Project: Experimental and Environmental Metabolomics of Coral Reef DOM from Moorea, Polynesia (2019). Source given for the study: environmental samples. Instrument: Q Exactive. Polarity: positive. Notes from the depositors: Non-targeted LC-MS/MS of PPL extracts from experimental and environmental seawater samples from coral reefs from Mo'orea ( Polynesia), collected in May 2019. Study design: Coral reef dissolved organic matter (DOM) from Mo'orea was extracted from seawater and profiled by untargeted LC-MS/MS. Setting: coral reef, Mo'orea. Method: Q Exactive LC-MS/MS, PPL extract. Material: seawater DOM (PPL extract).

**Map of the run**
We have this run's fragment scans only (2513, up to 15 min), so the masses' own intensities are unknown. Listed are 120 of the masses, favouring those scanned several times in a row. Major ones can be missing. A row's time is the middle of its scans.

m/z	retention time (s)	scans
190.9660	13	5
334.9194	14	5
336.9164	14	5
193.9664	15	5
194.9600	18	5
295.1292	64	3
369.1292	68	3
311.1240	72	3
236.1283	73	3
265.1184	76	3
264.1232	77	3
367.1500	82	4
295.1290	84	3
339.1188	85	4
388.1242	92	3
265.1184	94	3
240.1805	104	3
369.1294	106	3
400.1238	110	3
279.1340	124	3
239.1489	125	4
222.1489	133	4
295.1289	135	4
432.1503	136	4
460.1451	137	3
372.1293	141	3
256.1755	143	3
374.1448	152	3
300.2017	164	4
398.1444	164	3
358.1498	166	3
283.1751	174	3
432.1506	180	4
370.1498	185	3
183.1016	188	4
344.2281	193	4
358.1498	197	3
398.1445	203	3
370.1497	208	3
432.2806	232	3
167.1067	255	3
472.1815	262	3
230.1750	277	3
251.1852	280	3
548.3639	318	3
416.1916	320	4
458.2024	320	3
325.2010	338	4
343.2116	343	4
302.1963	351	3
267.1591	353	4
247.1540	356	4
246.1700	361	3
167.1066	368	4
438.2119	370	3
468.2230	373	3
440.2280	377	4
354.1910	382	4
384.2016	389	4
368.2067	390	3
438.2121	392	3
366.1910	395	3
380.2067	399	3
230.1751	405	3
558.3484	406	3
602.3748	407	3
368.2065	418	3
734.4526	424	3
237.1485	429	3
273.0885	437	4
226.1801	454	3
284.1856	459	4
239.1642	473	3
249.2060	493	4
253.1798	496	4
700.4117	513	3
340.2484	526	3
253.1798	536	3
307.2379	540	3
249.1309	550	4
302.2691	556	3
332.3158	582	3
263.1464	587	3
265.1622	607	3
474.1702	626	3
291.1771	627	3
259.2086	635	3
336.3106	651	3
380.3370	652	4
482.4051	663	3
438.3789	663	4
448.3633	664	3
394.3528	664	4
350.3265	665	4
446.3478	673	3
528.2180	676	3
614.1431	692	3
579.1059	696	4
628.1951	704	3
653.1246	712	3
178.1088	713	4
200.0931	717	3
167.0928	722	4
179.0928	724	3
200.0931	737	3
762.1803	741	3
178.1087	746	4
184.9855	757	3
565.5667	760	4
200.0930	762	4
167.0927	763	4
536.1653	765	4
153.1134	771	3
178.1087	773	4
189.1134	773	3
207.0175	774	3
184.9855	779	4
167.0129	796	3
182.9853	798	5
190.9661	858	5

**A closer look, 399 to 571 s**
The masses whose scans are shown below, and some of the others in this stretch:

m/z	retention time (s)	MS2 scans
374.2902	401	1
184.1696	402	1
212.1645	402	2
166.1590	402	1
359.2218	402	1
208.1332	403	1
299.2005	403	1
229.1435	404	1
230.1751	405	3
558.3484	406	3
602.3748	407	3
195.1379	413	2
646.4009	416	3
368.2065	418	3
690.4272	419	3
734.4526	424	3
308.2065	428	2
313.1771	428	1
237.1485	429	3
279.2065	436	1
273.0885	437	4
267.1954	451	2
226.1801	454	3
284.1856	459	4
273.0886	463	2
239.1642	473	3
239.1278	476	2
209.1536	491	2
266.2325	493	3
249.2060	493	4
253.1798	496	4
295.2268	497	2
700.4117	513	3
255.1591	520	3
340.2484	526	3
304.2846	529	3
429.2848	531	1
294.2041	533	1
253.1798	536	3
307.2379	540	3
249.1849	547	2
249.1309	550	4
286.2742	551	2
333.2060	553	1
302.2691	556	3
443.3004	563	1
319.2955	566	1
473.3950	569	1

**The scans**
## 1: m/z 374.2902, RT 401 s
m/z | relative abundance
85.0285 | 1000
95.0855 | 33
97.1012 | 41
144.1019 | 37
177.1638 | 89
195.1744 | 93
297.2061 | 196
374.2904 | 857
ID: CAR 13:0;O, C20H39NO5, [M+H]+; acylcarnitine by its class-specific fragments.
Peaks:
- 85.0285 C4H5O2+
- 97.1012 C7H13+
- 177.1638 C13H21+
- 195.1744 C13H23O+
- 297.2061 C17H29O4+
- 374.2904 precursor

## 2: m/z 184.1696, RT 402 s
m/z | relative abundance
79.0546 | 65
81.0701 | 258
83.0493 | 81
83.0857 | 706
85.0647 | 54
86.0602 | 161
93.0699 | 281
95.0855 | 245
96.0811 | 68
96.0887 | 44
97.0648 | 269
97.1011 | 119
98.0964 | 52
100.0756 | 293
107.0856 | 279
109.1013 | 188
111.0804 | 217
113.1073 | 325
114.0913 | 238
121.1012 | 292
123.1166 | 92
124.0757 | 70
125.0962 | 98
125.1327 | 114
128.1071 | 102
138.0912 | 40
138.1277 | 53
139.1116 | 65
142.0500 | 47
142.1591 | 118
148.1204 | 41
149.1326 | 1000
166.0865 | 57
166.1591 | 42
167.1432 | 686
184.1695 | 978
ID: Ion formula C11H22NO+; adduct and structure open.
Possible structures for C11H23NO2 [M+H-H2O]+ (probability):
- 3-hydroxyundecanamide, CCCCCCCCC(O)CC(N)=O 5%
- not listed 95%
Peaks:
- 79.0546 C6H7+
- 81.0701 C6H9+
- 83.0493 C5H7O+
- 83.0857 C6H11+
- 85.0647 C5H9O+ (loss of C6H13N)
- 86.0602 C4H8NO+ (loss of C7H14)
- 93.0699 C7H9+
- 95.0855 C7H11+ (loss of C4H11NO)
- 96.0811 C6H10N+ (loss of C5H12O)
- 97.0648 C6H9O+ (loss of C5H13N)
- 97.1011 C7H13+ (loss of C4H9NO)
- 98.0964 C6H12N+ (loss of C5H10O)
- 100.0756 C5H10NO+ (loss of C6H12)
- 107.0856 C8H11+
- 109.1013 C8H13+ (loss of C3H9NO)
- 111.0804 C7H11O+ (loss of C4H11N)
- 114.0913 C6H12NO+ (loss of C5H10)
- 121.1012 C9H13+
- 123.1166 C9H15+ (loss of C2H7NO)
- 125.0962 C8H13O+ (loss of C3H9N)
- 125.1327 C9H17+ (loss of C2H5NO)
- 128.1071 C7H14NO+ (loss of C4H8)
- 138.1277 C9H16N+ (loss of C2H6O)
- 139.1116 C9H15O+ (loss of C2H7N)
- 142.1591 C9H20N+ (loss of C2H2O)
- 149.1326 C11H17+ (loss of H2O + NH3)
- 166.1591 C11H20N+ (loss of H2O)
- 167.1432 C11H19O+ (loss of NH3)
- 184.1695 precursor

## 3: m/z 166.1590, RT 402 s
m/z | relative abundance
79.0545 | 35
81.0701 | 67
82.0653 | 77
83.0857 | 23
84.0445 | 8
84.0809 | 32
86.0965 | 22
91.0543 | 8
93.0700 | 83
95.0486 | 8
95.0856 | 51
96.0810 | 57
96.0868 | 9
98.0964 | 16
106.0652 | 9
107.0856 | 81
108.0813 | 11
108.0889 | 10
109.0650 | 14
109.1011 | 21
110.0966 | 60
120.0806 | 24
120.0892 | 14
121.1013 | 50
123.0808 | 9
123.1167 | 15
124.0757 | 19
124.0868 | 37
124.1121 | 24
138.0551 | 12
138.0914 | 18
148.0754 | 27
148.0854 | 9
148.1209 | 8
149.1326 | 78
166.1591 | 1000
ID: Ion formula C11H20N+; adduct and structure open. Possibly formed in the source.
Peaks:
- 79.0545 C6H7+ (loss of C5H13N)
- 81.0701 C6H9+ (loss of C5H11N)
- 82.0653 C5H8N+ (loss of C6H12)
- 83.0857 C6H11+ (loss of C5H9N)
- 84.0809 C5H10N+ (loss of C6H10)
- 86.0965 C5H12N+ (loss of C6H8)
- 91.0543 C7H7+
- 93.0700 C7H9+ (loss of C4H11N)
- 95.0856 C7H11+ (loss of C4H9N)
- 96.0810 C6H10N+ (loss of C5H10)
- 98.0964 C6H12N+ (loss of C5H8)
- 107.0856 C8H11+ (loss of C3H9N)
- 108.0813 C7H10N+ (loss of C4H10)
- 109.1011 C8H13+ (loss of C3H7N)
- 110.0966 C7H12N+ (loss of C4H8)
- 121.1013 C9H13+ (loss of C2H7N)
- 123.1167 C9H15+ (loss of C2H5N)
- 124.1121 C8H14N+ (loss of C3H6)
- 149.1326 C11H17+ (loss of NH3)
- 166.1591 precursor

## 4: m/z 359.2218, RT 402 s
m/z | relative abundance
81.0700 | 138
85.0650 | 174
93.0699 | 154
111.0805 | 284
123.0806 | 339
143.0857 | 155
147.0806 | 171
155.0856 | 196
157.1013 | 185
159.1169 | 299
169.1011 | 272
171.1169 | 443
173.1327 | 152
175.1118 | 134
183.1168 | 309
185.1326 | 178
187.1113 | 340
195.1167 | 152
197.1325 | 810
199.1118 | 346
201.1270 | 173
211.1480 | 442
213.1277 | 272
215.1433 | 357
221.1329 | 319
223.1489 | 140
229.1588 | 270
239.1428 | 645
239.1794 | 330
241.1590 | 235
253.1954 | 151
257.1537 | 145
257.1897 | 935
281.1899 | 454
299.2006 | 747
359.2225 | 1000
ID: Ion formula C22H31O4+; adduct and structure open.
Peaks:
- 81.0700 C6H9+
- 85.0650 C5H9O+
- 93.0699 C7H9+
- 111.0805 C7H11O+
- 123.0806 C8H11O+
- 143.0857 C11H11+
- 147.0806 C10H11O+
- 155.0856 C12H11+
- 157.1013 C12H13+
- 159.1169 C12H15+
- 169.1011 C13H13+
- 171.1169 C13H15+
- 173.1327 C13H17+
- 175.1118 C12H15O+
- 183.1168 C14H15+
- 185.1326 C14H17+
- 187.1113 C13H15O+
- 195.1167 C15H15+
- 197.1325 C15H17+
- 199.1118 C14H15O+
- 201.1270 C14H17O+
- 211.1480 C16H19+
- 213.1277 C15H17O+
- 215.1433 C15H19O+
- 223.1489 C17H19+
- 229.1588 C16H21O+
- 239.1428 C17H19O+
- 239.1794 C18H23+
- 241.1590 C17H21O+
- 253.1954 C19H25+
- 257.1537 C17H21O2+
- 257.1897 C18H25O+
- 281.1899 C20H25O+ (loss of C2H6O3)
- 299.2006 C20H27O2+ (loss of C2H4O2)
- 359.2225 precursor

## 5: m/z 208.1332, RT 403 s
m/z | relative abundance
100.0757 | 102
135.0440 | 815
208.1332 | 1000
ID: Ion formula C12H18NO2+; adduct and structure open.
Peaks:
- 100.0757 C5H10NO+
- 135.0440 C8H7O2+ (loss of C4H11N)
- 208.1332 precursor

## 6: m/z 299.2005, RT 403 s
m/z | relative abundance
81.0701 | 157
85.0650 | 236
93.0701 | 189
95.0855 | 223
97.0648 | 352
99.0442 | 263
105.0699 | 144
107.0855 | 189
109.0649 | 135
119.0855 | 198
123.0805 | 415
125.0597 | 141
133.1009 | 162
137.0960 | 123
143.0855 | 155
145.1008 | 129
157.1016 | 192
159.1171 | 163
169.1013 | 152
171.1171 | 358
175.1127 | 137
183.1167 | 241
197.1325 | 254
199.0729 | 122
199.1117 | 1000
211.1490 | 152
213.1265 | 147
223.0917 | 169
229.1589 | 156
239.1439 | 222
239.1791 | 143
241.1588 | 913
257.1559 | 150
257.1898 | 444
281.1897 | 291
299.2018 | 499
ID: Ion formula C20H27O2+; adduct and structure open.
Peaks:
- 81.0701 C6H9+
- 85.0650 C5H9O+
- 93.0701 C7H9+
- 95.0855 C7H11+
- 97.0648 C6H9O+
- 99.0442 C5H7O2+
- 105.0699 C8H9+
- 107.0855 C8H11+
- 109.0649 C7H9O+
- 119.0855 C9H11+
- 123.0805 C8H11O+
- 125.0597 C7H9O2+
- 133.1009 C10H13+
- 137.0960 C9H13O+
- 143.0855 C11H11+
- 145.1008 C11H13+
- 157.1016 C12H13+
- 159.1171 C12H15+
- 169.1013 C13H13+
- 171.1171 C13H15+
- 175.1127 C12H15O+
- 183.1167 C14H15+
- 197.1325 C15H17+
- 199.1117 C14H15O+
- 211.1490 C16H19+ (loss of C4H8O2)
- 229.1589 C16H21O+ (loss of C4H6O)
- 239.1439 C17H19O+ (loss of C3H8O)
- 239.1791 C18H23+ (loss of C2H4O2)
- 241.1588 C17H21O+ (loss of C3H6O)
- 257.1898 C18H25O+ (loss of C2H2O)
- 281.1897 C20H25O+ (loss of H2O)
- 299.2018 precursor

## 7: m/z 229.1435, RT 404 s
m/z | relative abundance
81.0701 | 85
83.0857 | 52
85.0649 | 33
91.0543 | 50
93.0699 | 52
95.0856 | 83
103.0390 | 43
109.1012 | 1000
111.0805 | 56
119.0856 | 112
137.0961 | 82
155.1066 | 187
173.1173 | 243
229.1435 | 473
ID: Likely formula C12H20O4 ([M+H]+, ion C12H21O4+).
Peaks:
- 81.0701 C6H9+
- 83.0857 C6H11+
- 91.0543 C7H7+
- 93.0699 C7H9+
- 95.0856 C7H11+
- 103.0390 C4H7O3+
- 109.1012 C8H13+
- 111.0805 C7H11O+
- 119.0856 C9H11+
- 137.0961 C9H13O+ (loss of C3H8O3)
- 155.1066 C9H15O2+ (loss of C3H6O2)
- 173.1173 C9H17O3+ (loss of C3H4O)
- 229.1435 precursor

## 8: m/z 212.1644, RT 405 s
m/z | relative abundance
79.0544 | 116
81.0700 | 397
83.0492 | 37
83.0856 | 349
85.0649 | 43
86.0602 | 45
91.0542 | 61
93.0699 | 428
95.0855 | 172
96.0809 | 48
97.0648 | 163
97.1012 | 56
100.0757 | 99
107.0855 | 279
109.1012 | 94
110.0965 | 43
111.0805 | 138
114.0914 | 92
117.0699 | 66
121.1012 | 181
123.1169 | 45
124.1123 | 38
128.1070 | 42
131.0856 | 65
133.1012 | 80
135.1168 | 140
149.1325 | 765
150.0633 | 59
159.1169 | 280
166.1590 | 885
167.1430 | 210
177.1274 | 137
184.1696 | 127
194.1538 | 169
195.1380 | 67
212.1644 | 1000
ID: Ion formula C12H22NO2+; adduct and structure open.
Peaks:
- 79.0544 C6H7+
- 81.0700 C6H9+
- 83.0492 C5H7O+
- 83.0856 C6H11+
- 85.0649 C5H9O+
- 86.0602 C4H8NO+
- 91.0542 C7H7+
- 93.0699 C7H9+
- 95.0855 C7H11+
- 96.0809 C6H10N+
- 97.0648 C6H9O+
- 97.1012 C7H13+
- 100.0757 C5H10NO+
- 107.0855 C8H11+
- 109.1012 C8H13+
- 110.0965 C7H12N+
- 111.0805 C7H11O+
- 114.0914 C6H12NO+ (loss of C6H10O)
- 117.0699 C9H9+
- 121.1012 C9H13+ (loss of C3H9NO2)
- 123.1169 C9H15+ (loss of C3H7NO2)
- 124.1123 C8H14N+ (loss of C4H8O2)
- 128.1070 C7H14NO+ (loss of C5H8O)
- 131.0856 C10H11+
- 133.1012 C10H13+
- 135.1168 C10H15+ (loss of C2H7NO2)
- 149.1325 C11H17+ (loss of CH5NO2)
- 159.1169 C12H15+ (loss of 2 H2O + NH3)
- 166.1590 C11H20N+ (loss of CH2O2)
- 167.1430 C11H19O+ (loss of CH3NO)
- 177.1274 C12H17O+ (loss of H2O + NH3)
- 184.1696 C11H22NO+ (loss of CO)
- 194.1538 C12H20NO+ (loss of H2O)
- 195.1380 C12H19O2+ (loss of NH3)
- 212.1644 precursor

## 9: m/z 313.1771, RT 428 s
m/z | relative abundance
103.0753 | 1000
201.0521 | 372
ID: Best ion formula, uncertain: C18H26NaO3+. This ion alone may not settle the call.
Peaks:
- 103.0753 C5H11O2+
- 201.0521 C10H10NaO3+

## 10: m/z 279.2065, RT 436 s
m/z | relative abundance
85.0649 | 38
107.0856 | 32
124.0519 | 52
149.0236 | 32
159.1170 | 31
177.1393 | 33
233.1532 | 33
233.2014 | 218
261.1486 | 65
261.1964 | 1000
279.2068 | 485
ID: Likely formula C16H26N2O2 ([M+H]+, ion C16H27N2O2+).
Peaks:
- 233.2014 C15H25N2+ (loss of CH2O2)
- 261.1964 C16H25N2O+ (loss of H2O)
- 279.2068 precursor

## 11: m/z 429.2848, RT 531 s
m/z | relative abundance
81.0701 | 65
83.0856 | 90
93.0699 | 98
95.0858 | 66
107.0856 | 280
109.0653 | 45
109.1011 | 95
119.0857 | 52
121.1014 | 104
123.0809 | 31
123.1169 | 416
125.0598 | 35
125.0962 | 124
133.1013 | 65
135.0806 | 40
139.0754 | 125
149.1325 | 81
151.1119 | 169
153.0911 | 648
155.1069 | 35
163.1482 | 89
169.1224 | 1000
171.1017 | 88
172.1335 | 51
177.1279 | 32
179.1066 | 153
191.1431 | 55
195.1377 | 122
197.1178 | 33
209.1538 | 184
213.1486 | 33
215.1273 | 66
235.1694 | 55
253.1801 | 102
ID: Likely formula C23H40O7 ([M+H]+, ion C23H41O7+).
Peaks:
- 81.0701 C6H9+
- 83.0856 C6H11+
- 93.0699 C7H9+
- 95.0858 C7H11+
- 107.0856 C8H11+
- 109.0653 C7H9O+
- 109.1011 C8H13+
- 119.0857 C9H11+
- 121.1014 C9H13+
- 123.1169 C9H15+
- 125.0962 C8H13O+
- 133.1013 C10H13+
- 139.0754 C8H11O2+
- 149.1325 C11H17+
- 151.1119 C10H15O+
- 153.0911 C9H13O2+
- 163.1482 C12H19+
- 169.1224 C10H17O2+
- 171.1017 C9H15O3+
- 179.1066 C11H15O2+
- 191.1431 C13H19O+
- 195.1377 C12H19O2+
- 209.1538 C13H21O2+
- 215.1273 C11H19O4+
- 235.1694 C15H23O2+
- 253.1801 C15H25O3+

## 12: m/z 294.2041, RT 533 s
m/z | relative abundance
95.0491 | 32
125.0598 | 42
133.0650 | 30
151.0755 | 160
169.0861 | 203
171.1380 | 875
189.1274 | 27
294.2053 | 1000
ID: Likely formula C15H29NO3 ([M+Na]+, ion C15H29NNaO3+). This ion alone may not settle the call.
Peaks:
- 125.0598 C7H9O2+
- 151.0755 C9H11O2+
- 169.0861 C9H13O3+
- 171.1380 C10H19O2+
- 294.2053 precursor

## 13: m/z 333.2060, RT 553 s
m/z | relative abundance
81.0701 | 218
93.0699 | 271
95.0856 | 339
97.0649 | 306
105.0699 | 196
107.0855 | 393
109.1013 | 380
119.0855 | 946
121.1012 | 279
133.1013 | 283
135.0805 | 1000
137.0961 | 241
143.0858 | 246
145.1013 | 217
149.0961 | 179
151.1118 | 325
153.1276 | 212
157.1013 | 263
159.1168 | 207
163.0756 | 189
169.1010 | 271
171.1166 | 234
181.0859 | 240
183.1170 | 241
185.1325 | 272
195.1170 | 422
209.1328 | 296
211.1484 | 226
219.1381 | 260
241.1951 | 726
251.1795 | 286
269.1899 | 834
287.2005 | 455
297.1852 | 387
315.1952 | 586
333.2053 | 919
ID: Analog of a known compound (C=CC1(C)CC(O)C2(CCC3C(C)(C(=O)O)CCCC3(C)C2=O)C1); mass difference -2.0157, -H2. So [M+H]+ of C20H28O4. The link is tentative.
Peaks:
- 105.0699 C8H9+
- 107.0855 C8H11+
- 109.1013 C8H13+
- 119.0855 C9H11+
- 121.1012 C9H13+
- 133.1013 C10H13+
- 135.0805 C9H11O+
- 137.0961 C9H13O+
- 143.0858 C11H11+
- 145.1013 C11H13+
- 149.0961 C10H13O+
- 151.1118 C10H15O+
- 157.1013 C12H13+
- 159.1168 C12H15+
- 169.1010 C13H13+
- 171.1166 C13H15+
- 183.1170 C14H15+
- 185.1325 C14H17+
- 211.1484 C16H19+
- 219.1381 C14H19O2+
- 241.1951 C18H25+ (loss of C2H4O4)
- 251.1795 C19H23+
- 269.1899 C19H25O+ (loss of CH2O2 + H2O)
- 287.2005 C19H27O2+ (loss of CH2O2)
- 297.1852 C20H25O2+ (loss of 2 H2O)
- 315.1952 C20H27O3+ (loss of H2O)
- 333.2053 precursor

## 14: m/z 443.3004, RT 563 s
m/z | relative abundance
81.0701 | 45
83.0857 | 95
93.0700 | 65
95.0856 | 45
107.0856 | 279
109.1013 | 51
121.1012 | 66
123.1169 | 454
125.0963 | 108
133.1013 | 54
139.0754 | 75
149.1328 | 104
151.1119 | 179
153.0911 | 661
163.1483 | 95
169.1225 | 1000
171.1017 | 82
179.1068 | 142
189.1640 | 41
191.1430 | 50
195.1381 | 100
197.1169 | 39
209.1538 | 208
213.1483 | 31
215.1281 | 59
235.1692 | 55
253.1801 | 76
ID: Likely formula C24H42O7 ([M+H]+, ion C24H43O7+).
Peaks:
- 81.0701 C6H9+
- 83.0857 C6H11+
- 93.0700 C7H9+
- 95.0856 C7H11+
- 107.0856 C8H11+
- 109.1013 C8H13+
- 121.1012 C9H13+
- 123.1169 C9H15+
- 125.0963 C8H13O+
- 133.1013 C10H13+
- 139.0754 C8H11O2+
- 149.1328 C11H17+
- 151.1119 C10H15O+
- 153.0911 C9H13O2+
- 163.1483 C12H19+
- 169.1225 C10H17O2+
- 171.1017 C9H15O3+
- 179.1068 C11H15O2+
- 189.1640 C14H21+
- 191.1430 C13H19O+
- 195.1381 C12H19O2+
- 209.1538 C13H21O2+
- 215.1281 C11H19O4+
- 235.1692 C15H23O2+
- 253.1801 C15H25O3+

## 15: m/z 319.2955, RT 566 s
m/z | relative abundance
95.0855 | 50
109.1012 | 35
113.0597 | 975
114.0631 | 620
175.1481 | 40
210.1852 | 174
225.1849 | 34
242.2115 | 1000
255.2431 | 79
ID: Ion formula C17H39N2O3+; adduct and structure open. This ion alone may not settle the call.
Peaks:
- 95.0855 C7H11+
- 113.0597 C6H9O2+
- 242.2115 C14H28NO2+
- 255.2431 C15H31N2O+

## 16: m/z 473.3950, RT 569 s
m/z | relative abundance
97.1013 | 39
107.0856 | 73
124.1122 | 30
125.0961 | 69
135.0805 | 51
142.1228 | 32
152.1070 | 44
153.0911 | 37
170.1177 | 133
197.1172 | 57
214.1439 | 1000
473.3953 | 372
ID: Formula candidates: C26H53N2O5+, score 0.71. If C26H53N2O5+: assigned product ions: 214.1439 C11H20NO3+, 197.1172 C11H17O3+, 170.1177 C9H16NO2+, 152.1070 C9H14NO+, 135.0805 C9H11O+, 125.0961 C8H13O+, 107.0856 C8H11+.

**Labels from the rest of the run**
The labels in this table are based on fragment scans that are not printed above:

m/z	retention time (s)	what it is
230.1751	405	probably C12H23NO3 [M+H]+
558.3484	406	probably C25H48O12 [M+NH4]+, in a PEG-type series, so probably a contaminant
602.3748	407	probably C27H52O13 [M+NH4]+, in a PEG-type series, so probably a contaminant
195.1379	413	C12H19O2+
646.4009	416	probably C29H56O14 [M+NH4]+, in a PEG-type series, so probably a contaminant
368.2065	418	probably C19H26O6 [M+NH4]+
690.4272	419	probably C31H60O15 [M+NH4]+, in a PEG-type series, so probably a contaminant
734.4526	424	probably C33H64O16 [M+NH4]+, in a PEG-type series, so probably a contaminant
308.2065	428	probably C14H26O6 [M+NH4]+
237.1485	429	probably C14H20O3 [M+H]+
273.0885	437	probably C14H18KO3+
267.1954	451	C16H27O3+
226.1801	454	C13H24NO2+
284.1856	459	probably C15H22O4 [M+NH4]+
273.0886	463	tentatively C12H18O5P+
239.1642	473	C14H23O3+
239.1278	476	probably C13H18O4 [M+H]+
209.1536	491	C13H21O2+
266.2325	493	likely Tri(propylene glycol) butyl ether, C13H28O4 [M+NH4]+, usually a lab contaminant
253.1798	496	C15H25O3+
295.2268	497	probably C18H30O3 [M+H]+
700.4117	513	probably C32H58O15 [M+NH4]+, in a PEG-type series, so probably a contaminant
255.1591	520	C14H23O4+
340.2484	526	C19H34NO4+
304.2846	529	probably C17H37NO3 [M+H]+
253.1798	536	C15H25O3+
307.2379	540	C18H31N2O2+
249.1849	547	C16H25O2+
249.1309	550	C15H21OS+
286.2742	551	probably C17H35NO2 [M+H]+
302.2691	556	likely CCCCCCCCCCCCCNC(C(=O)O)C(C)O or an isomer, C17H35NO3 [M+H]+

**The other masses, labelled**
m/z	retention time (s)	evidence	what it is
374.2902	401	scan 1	CAR 13:0;O, C20H39NO5 [M+H]+
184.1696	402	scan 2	C11H22NO+
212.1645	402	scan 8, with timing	probably [M+H-H2O]+ of the molecule that gives 230.1751 (C12H23NO3)
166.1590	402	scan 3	C11H20N+
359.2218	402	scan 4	C22H31O4+
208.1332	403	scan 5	C12H18NO2+
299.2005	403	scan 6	C20H27O2+
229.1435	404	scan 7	probably C12H20O4 [M+H]+
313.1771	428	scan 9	tentatively C18H26NaO3+
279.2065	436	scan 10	probably C16H26N2O2 [M+H]+
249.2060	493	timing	probably [M+H]+ of the molecule that gives 266.2325 (likely Tri(propylene glycol) butyl ether), usually a lab contaminant
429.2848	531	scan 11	probably C23H40O7 [M+H]+
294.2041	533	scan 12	probably C15H29NO3 [M+Na]+
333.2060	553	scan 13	probably C20H28O4 [M+H]+
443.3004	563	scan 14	probably C24H42O7 [M+H]+
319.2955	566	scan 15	probably C17H39N2O3+
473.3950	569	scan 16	unassigned

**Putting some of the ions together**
- At 405 s, 2 masses probably come from one molecule, C12H23NO3: 230.1751 [M+H]+ and 212.1645 [M+H-H2O]+.
- At 493 s, 2 masses probably come from one molecule, likely Tri(propylene glycol) butyl ether (C13H28O4), usually a lab contaminant: 266.2325 [M+NH4]+ and 249.2060 [M+H]+.